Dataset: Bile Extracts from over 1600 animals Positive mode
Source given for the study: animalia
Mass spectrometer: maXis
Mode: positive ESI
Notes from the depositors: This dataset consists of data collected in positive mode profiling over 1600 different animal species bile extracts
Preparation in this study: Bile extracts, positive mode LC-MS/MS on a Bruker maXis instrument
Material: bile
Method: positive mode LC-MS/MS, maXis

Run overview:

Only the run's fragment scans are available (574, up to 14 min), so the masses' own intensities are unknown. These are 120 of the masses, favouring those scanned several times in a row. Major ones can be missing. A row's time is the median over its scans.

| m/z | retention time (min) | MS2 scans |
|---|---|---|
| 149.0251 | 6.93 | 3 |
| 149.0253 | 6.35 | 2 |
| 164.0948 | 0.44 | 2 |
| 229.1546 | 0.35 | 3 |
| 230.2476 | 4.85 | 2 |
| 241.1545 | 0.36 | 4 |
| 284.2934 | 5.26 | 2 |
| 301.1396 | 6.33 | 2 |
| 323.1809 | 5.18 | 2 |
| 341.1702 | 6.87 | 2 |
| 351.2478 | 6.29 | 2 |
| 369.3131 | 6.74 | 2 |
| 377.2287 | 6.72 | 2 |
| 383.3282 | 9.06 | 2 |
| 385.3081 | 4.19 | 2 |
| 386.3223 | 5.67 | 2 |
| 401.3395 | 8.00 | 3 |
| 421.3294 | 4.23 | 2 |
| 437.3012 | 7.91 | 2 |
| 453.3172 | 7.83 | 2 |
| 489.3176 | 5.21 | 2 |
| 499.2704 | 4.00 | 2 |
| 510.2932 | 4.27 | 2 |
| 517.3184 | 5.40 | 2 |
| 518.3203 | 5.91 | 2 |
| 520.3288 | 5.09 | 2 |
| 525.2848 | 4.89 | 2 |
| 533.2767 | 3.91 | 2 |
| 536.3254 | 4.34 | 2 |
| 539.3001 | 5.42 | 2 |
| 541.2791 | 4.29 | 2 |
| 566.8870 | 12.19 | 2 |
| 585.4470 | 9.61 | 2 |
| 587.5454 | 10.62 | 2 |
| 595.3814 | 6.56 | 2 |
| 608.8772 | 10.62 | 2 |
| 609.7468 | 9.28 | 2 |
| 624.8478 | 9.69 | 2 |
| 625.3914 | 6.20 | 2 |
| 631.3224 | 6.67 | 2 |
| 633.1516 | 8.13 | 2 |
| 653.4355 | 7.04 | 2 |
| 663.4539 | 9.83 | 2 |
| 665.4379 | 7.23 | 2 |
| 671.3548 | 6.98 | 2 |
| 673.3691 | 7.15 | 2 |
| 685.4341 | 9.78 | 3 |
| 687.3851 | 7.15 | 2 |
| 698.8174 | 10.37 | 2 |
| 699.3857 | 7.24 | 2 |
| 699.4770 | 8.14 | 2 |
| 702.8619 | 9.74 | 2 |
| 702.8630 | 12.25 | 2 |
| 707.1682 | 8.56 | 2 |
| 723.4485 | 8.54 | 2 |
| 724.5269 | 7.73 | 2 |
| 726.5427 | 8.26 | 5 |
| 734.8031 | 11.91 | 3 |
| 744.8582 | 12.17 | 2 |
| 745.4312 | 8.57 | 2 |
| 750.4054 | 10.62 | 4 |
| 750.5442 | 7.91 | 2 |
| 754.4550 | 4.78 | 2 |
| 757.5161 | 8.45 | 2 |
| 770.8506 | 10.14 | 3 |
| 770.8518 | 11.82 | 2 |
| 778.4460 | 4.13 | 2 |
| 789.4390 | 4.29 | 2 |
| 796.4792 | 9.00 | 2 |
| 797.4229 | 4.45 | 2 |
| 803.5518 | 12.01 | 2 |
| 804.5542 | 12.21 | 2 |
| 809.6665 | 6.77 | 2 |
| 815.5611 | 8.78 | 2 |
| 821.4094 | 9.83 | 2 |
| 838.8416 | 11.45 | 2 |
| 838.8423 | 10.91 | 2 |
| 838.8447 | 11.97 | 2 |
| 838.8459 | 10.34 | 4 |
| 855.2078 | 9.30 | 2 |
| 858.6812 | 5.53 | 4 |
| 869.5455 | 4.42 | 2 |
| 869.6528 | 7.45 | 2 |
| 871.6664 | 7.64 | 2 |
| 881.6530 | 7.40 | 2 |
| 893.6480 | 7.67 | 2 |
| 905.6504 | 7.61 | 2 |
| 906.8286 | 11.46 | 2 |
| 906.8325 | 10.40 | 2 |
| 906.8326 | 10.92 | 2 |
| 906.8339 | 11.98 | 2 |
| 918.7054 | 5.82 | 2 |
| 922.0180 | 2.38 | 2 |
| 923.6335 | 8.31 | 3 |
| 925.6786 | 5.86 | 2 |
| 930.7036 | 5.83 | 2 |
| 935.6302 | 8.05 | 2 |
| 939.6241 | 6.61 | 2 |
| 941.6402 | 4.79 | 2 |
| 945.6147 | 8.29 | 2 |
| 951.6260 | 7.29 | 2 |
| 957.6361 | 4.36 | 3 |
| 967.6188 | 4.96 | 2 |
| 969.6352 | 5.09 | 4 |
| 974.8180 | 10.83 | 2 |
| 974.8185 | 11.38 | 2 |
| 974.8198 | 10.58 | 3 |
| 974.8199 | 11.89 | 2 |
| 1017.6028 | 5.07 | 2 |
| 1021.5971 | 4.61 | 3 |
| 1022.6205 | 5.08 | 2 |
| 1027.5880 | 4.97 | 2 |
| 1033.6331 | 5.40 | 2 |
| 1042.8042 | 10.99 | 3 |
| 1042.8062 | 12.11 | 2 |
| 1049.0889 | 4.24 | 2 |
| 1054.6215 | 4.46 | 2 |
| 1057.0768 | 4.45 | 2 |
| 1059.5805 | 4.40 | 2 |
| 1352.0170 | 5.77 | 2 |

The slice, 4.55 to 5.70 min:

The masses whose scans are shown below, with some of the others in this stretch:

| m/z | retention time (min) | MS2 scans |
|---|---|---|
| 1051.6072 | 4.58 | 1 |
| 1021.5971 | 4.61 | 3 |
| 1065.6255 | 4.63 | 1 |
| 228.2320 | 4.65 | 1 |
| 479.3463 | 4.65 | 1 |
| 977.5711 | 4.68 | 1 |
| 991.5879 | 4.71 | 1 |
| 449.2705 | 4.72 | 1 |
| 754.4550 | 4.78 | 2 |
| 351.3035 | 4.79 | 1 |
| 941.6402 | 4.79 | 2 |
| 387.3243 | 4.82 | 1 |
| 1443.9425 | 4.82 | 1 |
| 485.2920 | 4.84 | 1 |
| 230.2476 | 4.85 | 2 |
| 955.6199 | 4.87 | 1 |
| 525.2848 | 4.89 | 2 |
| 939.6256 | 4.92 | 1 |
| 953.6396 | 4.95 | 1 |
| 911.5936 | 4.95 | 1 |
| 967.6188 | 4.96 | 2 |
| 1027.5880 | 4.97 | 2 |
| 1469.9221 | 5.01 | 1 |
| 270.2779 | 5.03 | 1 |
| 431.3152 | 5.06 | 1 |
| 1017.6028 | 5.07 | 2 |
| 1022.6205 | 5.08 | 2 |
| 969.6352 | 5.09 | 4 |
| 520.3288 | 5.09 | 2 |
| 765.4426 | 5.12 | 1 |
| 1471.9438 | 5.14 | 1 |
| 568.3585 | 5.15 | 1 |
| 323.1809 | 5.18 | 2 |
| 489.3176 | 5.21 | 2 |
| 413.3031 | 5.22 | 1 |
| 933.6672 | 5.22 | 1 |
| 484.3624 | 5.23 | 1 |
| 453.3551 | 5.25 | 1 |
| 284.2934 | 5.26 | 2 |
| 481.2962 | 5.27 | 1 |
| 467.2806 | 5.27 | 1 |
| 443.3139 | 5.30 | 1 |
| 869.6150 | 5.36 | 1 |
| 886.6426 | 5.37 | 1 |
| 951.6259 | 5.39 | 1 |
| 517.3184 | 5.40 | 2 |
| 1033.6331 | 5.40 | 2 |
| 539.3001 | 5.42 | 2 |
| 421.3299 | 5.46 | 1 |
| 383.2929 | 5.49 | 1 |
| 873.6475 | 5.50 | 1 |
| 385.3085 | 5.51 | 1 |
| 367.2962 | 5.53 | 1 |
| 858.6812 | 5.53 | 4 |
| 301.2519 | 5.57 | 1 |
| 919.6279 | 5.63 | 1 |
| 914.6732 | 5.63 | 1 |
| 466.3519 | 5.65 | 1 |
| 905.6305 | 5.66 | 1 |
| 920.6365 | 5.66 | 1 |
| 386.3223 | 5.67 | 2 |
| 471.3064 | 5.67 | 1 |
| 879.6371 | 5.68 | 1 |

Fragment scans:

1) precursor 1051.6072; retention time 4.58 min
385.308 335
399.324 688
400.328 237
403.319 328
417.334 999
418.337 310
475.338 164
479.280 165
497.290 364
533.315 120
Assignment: Tentative composition C52H92N4NaO12S2+. This ion alone may not settle the call. Confidence 0.75.

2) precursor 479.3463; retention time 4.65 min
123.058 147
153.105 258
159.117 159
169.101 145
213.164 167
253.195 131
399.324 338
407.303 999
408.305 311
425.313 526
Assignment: Tentative composition C27H47N2O5+. This ion alone may not settle the call. Confidence 0.65.
Peak assignments: 425.313: C27H41N2O2+ loss of 3 H2O | 407.303: C27H39N2O+ | 253.195: C19H25+ | 213.164: C16H21+ | 169.101: C13H13+ | 159.117: C12H15+

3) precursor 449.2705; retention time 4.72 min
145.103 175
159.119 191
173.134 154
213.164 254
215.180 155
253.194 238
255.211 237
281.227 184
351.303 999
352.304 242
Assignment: Tentative composition C26H41O4S+. Confidence 0.50.
Peak assignments: 351.303: C26H39+ loss of H2O4S | 255.211: C19H27+ | 253.194: C19H25+ | 215.180: C16H23+ | 213.164: C16H21+ | 173.134: C13H17+ | 159.119: C9H19S+ | 145.103: C8H17S+

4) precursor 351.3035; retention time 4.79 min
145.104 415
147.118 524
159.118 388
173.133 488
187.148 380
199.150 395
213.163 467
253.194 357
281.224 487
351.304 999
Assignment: Ion formula C26H39+; adduct and structure open. Confidence 0.94.
Peak assignments: 351.304: C26H39+ (precursor) | 281.224: C21H29+ loss of C5H10 | 253.194: C19H25+ loss of C7H14 | 213.163: C16H21+ | 187.148: C14H19+ | 173.133: C13H17+ | 159.118: C12H15+ | 147.118: C11H15+

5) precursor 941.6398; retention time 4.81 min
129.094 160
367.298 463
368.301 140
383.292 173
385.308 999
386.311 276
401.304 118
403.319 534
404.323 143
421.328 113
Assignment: Tentative composition C54H89N2O11+. This ion alone may not settle the call. Confidence 0.54.

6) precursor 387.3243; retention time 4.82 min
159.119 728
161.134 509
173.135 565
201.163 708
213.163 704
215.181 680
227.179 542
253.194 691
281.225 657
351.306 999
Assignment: Tentative composition C26H43O2+. This ion alone may not settle the call. Confidence 0.56.
Peak assignments: 351.306: C26H39+ loss of 2 H2O | 227.179: C17H23+ | 215.181: C16H23+ | 213.163: C16H21+ | 201.163: C15H21+

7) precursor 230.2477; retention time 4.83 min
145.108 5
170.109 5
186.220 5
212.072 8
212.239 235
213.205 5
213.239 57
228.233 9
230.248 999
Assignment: Likely formula C14H31NO ([M+H]+, ion C14H32NO+). Confidence 0.97.
Peak assignments: 230.248: C14H32NO+ (precursor) | 212.239: C14H30N+ loss of H2O

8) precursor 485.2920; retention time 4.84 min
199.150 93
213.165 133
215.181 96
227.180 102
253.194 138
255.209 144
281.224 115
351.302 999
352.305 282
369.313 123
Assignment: Ion formula C26H45O6S+; adduct and structure open. Some main peaks are unassigned, so the spectrum may be mixed.

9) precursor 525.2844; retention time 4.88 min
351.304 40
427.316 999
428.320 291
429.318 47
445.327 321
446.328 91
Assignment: Level 3: related to the [M+Na]+ ion of a known compound, CC(CCC(CCO)OS(=O)(=O)O)C1CCC2C3C(O)CC4CC(O)CCC4(C)C3CC(O)C12C, with -O (-15.9949 Da). Likely C26H46O7S, observed as [M+Na]+. Reads as one oxygen fewer (a deoxy form). The link is tentative.
Peak assignments: 445.327: C26H46NaO4+ loss of SO3 | 427.316: C26H44NaO3+ loss of H2O4S

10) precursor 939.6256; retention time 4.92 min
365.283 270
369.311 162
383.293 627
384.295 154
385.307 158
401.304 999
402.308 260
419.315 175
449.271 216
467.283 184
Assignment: Tentative composition C52H88N2NaO11+. This ion alone may not settle the call. Confidence 0.74.

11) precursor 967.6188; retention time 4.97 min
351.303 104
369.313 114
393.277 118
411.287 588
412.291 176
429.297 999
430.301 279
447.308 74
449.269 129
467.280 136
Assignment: Tentative composition C53H88N2NaO12+. This ion alone may not settle the call. Confidence 0.75.

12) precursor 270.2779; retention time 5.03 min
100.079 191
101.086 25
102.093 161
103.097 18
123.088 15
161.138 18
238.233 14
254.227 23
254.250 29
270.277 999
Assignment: Small ions: 102.093 C5H12NO+. Formula: undetermined. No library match.

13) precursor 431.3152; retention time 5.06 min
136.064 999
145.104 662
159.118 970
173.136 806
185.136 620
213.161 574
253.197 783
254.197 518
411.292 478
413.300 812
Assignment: Ion formula C27H43O4+; adduct and structure open. This scan alone may not settle the call.

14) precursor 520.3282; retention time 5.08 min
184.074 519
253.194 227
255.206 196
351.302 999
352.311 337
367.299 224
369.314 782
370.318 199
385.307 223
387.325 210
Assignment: Formula: undetermined. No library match.

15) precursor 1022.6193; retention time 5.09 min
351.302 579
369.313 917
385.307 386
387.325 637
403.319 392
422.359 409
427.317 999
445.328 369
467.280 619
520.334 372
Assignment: Likely formula C26H46O7S ([2M+NH4]+, ion C52H96NO14S2+). This ion alone may not settle the call. Confidence 0.81.
Peak assignments: 445.328: C28H45O4+ | 427.317: C28H43O3+ | 422.359: C26H48NO3+ | 403.319: C26H43O3+ | 385.307: C26H41O2+ | 369.313: C26H41O+ | 351.302: C26H39+

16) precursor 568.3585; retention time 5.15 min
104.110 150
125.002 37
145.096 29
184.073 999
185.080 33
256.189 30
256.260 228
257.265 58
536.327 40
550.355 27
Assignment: Tentative composition C27H55NO9P+. Confidence 0.53.
Peak assignments: 184.073: C5H15NO4P+

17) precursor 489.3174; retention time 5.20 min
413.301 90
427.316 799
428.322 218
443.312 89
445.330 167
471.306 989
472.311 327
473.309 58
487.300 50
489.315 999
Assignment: Likely formula C27H46O6 ([M+Na]+, ion C27H46NaO6+). Confidence 0.96.
Chance of each structure for C27H46O6 [M+Na]+: CC(CCC(O)C(C)C(=O)O)C1CCC2C3C(O)CC4CC(O)CCC4(C)C3CC(O)C12C, p=0.07 | CC(CCCC(C)(O)C(=O)O)C1CCC2C3C(O)CC4CC(O)CCC4(C)C3CC(O)C12C, p=0.05 | not listed, p=0.88
Peak assignments: 489.315: C27H46NaO6+ (precursor) | 471.306: C27H44NaO5+ loss of H2O | 445.330: C26H46NaO4+ loss of CO2 | 443.312: C26H44NaO4+ loss of CH2O2 | 427.316: C26H44NaO3+ loss of CH2O3

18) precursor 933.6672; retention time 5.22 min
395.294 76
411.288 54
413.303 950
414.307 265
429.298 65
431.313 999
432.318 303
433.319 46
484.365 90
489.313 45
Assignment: Ion formula C54H93O12+; adduct and structure open. Confidence 0.99.
Peak assignments: 489.313: C36H41O+ | 431.313: C27H43O4+ | 429.298: C27H41O4+ | 413.303: C27H41O3+ | 411.288: C27H39O3+ | 395.294: C27H39O2+

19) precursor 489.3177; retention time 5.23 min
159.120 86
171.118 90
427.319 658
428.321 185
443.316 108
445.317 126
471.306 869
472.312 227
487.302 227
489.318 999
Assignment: Likely formula C27H46O6 ([M+Na]+, ion C27H46NaO6+). This scan alone may not settle the call. Confidence 0.92.
Chance of each structure for C27H46O6 [M+Na]+: CC(CCC(O)C(C)C(=O)O)C1CCC2C3C(O)CC4CC(O)CCC4(C)C3CC(O)C12C, p=0.07 | CC(CCCC(C)(O)C(=O)O)C1CCC2C3C(O)CC4CC(O)CCC4(C)C3CC(O)C12C, p=0.05 | not listed, p=0.88
Peak assignments: 489.318: C27H46NaO6+ (precursor) | 471.306: C27H44NaO5+ loss of H2O | 443.316: C26H44NaO4+ loss of CH2O2 | 427.319: C26H44NaO3+ loss of CH2O3 | 171.118: C13H15+

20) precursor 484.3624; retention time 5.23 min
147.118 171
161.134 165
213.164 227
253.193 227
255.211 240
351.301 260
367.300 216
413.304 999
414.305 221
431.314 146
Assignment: Elutes with scan 17, and together they fit one molecule, C27H46O6, as [M+Na]+ there and [M+NH4]+ here. The ion is then C27H50NO6+.
Chance of each structure for C27H46O6 [M+NH4]+: CC(CCCC(C)(O)C(=O)O)C1CCC2C3C(O)CC4CC(O)CCC4(C)C3CC(O)C12C, p=0.18 | CC(CCCC(CO)C(=O)O)C1CCC2C3C(O)CC4CC(O)CCC4(C)C3CC(O)C12C, p=0.09 | CC(CCC(O)C(C)C(=O)O)C1CCC2C3C(O)CC4CC(O)CCC4(C)C3CC(O)C12C, p=0.07 | not listed, p=0.66
Peak assignments: 431.314: C27H43O4+ loss of 2 H2O + NH3 | 413.304: C27H41O3+ | 367.300: C26H39O+ | 255.211: C19H27+ | 253.193: C19H25+ | 213.164: C16H21+ | 147.118: C11H15+

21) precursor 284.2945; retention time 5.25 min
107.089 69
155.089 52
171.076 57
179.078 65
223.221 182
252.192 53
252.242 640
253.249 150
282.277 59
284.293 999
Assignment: Tentative composition C18H38NO+.

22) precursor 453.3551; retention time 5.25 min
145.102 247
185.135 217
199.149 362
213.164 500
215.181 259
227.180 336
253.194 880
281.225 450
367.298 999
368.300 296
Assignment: Tentative composition C27H49O5+. This ion alone may not settle the call.

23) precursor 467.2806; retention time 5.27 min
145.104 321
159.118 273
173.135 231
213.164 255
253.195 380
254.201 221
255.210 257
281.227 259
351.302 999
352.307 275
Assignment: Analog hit: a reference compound | CC(CCCC(C)(O)COS(=O)(=O)O)C1CCC2C3C(O)CC4CC(O)CCC4(C)C3CC(O)C12C | [M+H-2H2O]+ | delta -30.0106 | -CH2O. That gives C26H43O5S+. The formula is firmer than the structure.
Peak assignments: 255.210: C19H27+ | 253.195: C19H25+ | 213.164: C16H21+ | 173.135: C10H21S+ | 159.118: C12H15+ | 145.104: C8H17S+

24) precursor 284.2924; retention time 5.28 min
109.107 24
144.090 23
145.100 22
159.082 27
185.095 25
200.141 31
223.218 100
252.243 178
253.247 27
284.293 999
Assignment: Tentative composition C18H38NO+. This scan alone may not settle the call.

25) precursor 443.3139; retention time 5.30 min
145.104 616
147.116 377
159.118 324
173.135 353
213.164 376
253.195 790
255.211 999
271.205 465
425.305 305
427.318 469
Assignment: Ion formula C28H43O4+; adduct and structure open. Confidence 0.99.
Peak assignments: 425.305: C28H41O3+ loss of H2O | 271.205: C19H27O+ | 255.211: C19H27+ | 253.195: C19H25+ | 213.164: C16H21+ | 159.118: C12H15+ | 147.116: C11H15+

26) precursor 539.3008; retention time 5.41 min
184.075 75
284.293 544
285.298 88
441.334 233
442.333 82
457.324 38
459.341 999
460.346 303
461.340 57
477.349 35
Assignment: Likely formula C27H48O7S ([M+Na]+, ion C27H48NaO7S+). This scan alone may not settle the call. Confidence 0.91.
Chance of each structure for C27H48O7S [M+Na]+: CC(CO)CCCC(C)C1CCC2C3C(O)CC4C(O)C(OS(=O)(=O)O)CCC4(C)C3CCC12C, p=0.06 | CC(C)C(CCC(C)C1CC(O)C2C3CC(O)C4CC(O)CCC4(C)C3CCC12C)OS(=O)(=O)O, p=0.06 | not listed, p=0.88
Peak assignments: 459.341: C27H48NaO4+ loss of SO3 | 441.334: C27H46NaO3+ loss of H2O4S

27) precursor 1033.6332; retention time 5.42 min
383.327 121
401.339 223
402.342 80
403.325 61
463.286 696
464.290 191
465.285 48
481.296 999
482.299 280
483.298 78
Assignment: Tentative composition C54H97O14S2+. Confidence 0.83.
Peak assignments: 403.325: C23H47O3S+ | 401.339: C27H45O2+ | 383.327: C27H43O+

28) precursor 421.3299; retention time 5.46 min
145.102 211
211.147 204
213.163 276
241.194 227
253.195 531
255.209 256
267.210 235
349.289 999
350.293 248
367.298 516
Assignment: Ion formula C26H45O4+; adduct and structure open. Confidence 1.00.
Peak assignments: 367.298: C26H39O+ loss of 3 H2O | 349.289: C26H37+ | 213.163: C16H21+ | 211.147: C16H19+ | 145.102: C11H13+

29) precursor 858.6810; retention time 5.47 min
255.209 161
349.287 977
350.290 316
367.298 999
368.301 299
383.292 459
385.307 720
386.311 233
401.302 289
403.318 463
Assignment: Likely formula C26H44O4 ([2M+NH4]+, ion C52H92NO8+). This ion alone may not settle the call. Confidence 0.77.
Peak assignments: 403.318: C26H43O3+ | 401.302: C26H41O3+ | 385.307: C26H41O2+ | 383.292: C26H39O2+ | 367.298: C26H39O+ | 349.287: C26H37+ | 255.209: C19H27+

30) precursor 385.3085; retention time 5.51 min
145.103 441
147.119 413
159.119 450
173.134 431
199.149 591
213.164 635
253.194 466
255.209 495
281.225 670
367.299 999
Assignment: Elutes with scan 29, and together they fit one molecule, C26H44O4, as [2M+NH4]+ there and [M+H-2H2O]+ here. That would make the ion C26H41O2+.
Peak assignments: 367.299: C26H39O+ loss of H2O | 281.225: C21H29+ | 255.209: C19H27+ | 253.194: C19H25+ | 213.164: C16H21+ | 199.149: C15H19+

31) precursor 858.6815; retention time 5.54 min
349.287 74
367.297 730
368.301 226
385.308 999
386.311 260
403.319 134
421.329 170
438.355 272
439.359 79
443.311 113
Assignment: Likely formula C26H44O4 ([2M+NH4]+, ion C52H92NO8+). This ion alone may not settle the call. Confidence 0.77.
Peak assignments: 443.311: C28H43O4+ | 438.355: C26H48NO4+ | 421.329: C26H45O4+ | 403.319: C26H43O3+ | 385.308: C26H41O2+ | 367.297: C26H39O+ | 349.287: C26H37+

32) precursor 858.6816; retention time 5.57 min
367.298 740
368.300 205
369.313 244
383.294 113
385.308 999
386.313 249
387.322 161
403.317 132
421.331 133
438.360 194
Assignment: Tentative composition C52H92NO8+. This ion alone may not settle the call. Confidence 0.69.
Peak assignments: 438.360: C26H48NO4+ | 421.331: C26H45O4+ | 403.317: C26H43O3+ | 387.322: C26H43O2+ | 385.308: C26H41O2+ | 383.294: C26H39O2+ | 369.313: C26H41O+ | 367.298: C26H39O+

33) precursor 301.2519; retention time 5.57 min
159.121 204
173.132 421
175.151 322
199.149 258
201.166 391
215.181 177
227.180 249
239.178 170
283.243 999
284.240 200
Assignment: Ion formula C21H33O+; adduct and structure open. Confidence 0.96.
Peak assignments: 283.243: C21H31+ loss of H2O | 239.178: C18H23+ | 227.180: C17H23+ loss of C4H10O | 199.149: C15H19+ | 173.132: C13H17+

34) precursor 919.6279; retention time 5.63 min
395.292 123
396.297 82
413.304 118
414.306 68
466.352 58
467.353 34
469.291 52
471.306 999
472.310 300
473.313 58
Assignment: Ion formula C54H88NaO10+; adduct and structure open. Confidence 0.94.

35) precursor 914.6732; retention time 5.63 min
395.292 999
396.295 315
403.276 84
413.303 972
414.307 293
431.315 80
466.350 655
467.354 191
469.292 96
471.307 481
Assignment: Ion formula C54H92NO10+; adduct and structure open. This ion alone may not settle the call. Confidence 0.92.
Peak assignments: 431.315: C27H43O4+ | 413.303: C27H41O3+ | 395.292: C27H39O2+

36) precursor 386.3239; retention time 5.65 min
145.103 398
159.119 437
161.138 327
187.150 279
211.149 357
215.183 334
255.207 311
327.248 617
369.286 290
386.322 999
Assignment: Tentative composition C22H44NO4+. This scan alone may not settle the call. Some main peaks are unassigned, so the spectrum may be mixed.

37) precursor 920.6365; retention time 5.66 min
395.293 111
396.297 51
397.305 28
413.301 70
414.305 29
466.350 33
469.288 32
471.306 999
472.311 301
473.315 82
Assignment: Tentative composition C54H88NaO10+. What was isolated is the M+1 isotope of that ion. Confidence 0.77.

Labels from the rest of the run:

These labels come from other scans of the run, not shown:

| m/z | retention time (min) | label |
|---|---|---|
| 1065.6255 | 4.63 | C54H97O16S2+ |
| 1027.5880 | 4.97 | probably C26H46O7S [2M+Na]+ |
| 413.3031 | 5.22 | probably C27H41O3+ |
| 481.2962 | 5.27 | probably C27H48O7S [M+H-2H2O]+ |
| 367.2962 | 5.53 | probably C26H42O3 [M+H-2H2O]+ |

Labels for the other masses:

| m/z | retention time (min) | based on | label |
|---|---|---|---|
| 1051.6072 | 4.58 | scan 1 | tentatively C52H92N4NaO12S2+ |
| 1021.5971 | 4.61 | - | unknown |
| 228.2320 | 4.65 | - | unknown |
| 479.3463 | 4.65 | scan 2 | tentatively C27H47N2O5+ |
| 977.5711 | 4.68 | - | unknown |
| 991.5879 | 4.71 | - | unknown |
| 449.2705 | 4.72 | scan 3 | tentatively C26H41O4S+ |
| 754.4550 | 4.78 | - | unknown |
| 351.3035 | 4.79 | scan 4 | C26H39+ |
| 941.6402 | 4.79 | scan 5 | tentatively C54H89N2O11+ |
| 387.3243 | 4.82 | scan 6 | tentatively C26H43O2+ |
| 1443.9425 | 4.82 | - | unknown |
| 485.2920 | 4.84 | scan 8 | probably C26H45O6S+ (the spectrum may be mixed) |
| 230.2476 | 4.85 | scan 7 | probably C14H31NO [M+H]+ |
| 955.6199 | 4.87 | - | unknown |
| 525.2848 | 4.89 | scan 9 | probably C26H46O7S [M+Na]+ |
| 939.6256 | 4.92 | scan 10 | tentatively C52H88N2NaO11+ |
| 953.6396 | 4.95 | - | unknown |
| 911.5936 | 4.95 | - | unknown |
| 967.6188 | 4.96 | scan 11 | tentatively C53H88N2NaO12+ |
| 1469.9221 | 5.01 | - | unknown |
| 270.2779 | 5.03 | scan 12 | unknown |
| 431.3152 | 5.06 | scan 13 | probably C27H43O4+ |
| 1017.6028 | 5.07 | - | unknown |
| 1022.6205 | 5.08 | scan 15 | probably C26H46O7S [2M+NH4]+ |
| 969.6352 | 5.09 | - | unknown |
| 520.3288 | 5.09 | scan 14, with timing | probably [M+NH4]+ of the molecule that gives 1022.6205 (C26H46O7S) |
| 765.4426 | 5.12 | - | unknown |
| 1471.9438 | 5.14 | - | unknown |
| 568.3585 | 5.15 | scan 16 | tentatively C27H55NO9P+ |
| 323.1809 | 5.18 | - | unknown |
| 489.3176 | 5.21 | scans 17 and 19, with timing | probably [M+Na]+ of the molecule that gives 484.3624 (C27H46O6) |
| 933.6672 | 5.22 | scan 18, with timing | probably [2M+H]+ of the molecule that gives 484.3624 (C27H46O6) |
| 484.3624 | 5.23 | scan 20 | probably C27H46O6 [M+NH4]+ |
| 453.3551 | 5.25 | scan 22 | tentatively C27H49O5+ |
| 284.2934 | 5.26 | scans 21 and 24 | tentatively C18H38NO+ |
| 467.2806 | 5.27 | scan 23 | C26H43O5S+ |
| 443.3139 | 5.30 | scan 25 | C28H43O4+ |
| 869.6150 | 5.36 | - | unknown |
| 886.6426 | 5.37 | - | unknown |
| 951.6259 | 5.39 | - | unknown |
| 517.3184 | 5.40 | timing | probably [M+H]+ of the molecule that gives 539.3001 (C27H48O7S) |
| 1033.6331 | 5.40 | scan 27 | tentatively C54H97O14S2+ |
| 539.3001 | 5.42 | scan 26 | probably C27H48O7S [M+Na]+ |
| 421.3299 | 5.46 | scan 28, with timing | probably [M+H]+ of the molecule that gives 858.6812 (C26H44O4) |
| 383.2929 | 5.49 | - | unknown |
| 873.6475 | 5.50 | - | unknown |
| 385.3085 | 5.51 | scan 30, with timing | probably [M+H-2H2O]+ of the molecule that gives 858.6812 (C26H44O4) |
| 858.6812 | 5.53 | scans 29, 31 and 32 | probably C26H44O4 [2M+NH4]+ |
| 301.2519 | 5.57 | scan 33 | C21H33O+ |
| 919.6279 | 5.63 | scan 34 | C54H88NaO10+ |
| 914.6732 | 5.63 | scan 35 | probably C54H92NO10+ |
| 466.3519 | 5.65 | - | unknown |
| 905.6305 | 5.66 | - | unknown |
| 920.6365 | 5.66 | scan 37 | perhaps an isotope peak of C54H88NaO10+ |
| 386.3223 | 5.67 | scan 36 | tentatively C22H44NO4+ (the spectrum may be mixed) |
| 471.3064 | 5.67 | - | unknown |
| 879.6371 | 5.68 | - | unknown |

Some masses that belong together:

- At 5.08 min, 2 masses probably come from one molecule, C26H46O7S: 1022.6205 [2M+NH4]+ and 520.3288 [M+NH4]+.
- At 5.23 min, 3 masses probably come from one molecule, C27H46O6: 484.3624 [M+NH4]+, 489.3176 [M+Na]+ and 933.6672 [2M+H]+.
- At 5.42 min, 2 masses probably come from one molecule, C27H48O7S: 539.3001 [M+Na]+ and 517.3184 [M+H]+.
- At 5.53 min, 3 masses probably come from one molecule, C26H44O4: 858.6812 [2M+NH4]+, 421.3299 [M+H]+ and 385.3085 [M+H-2H2O]+.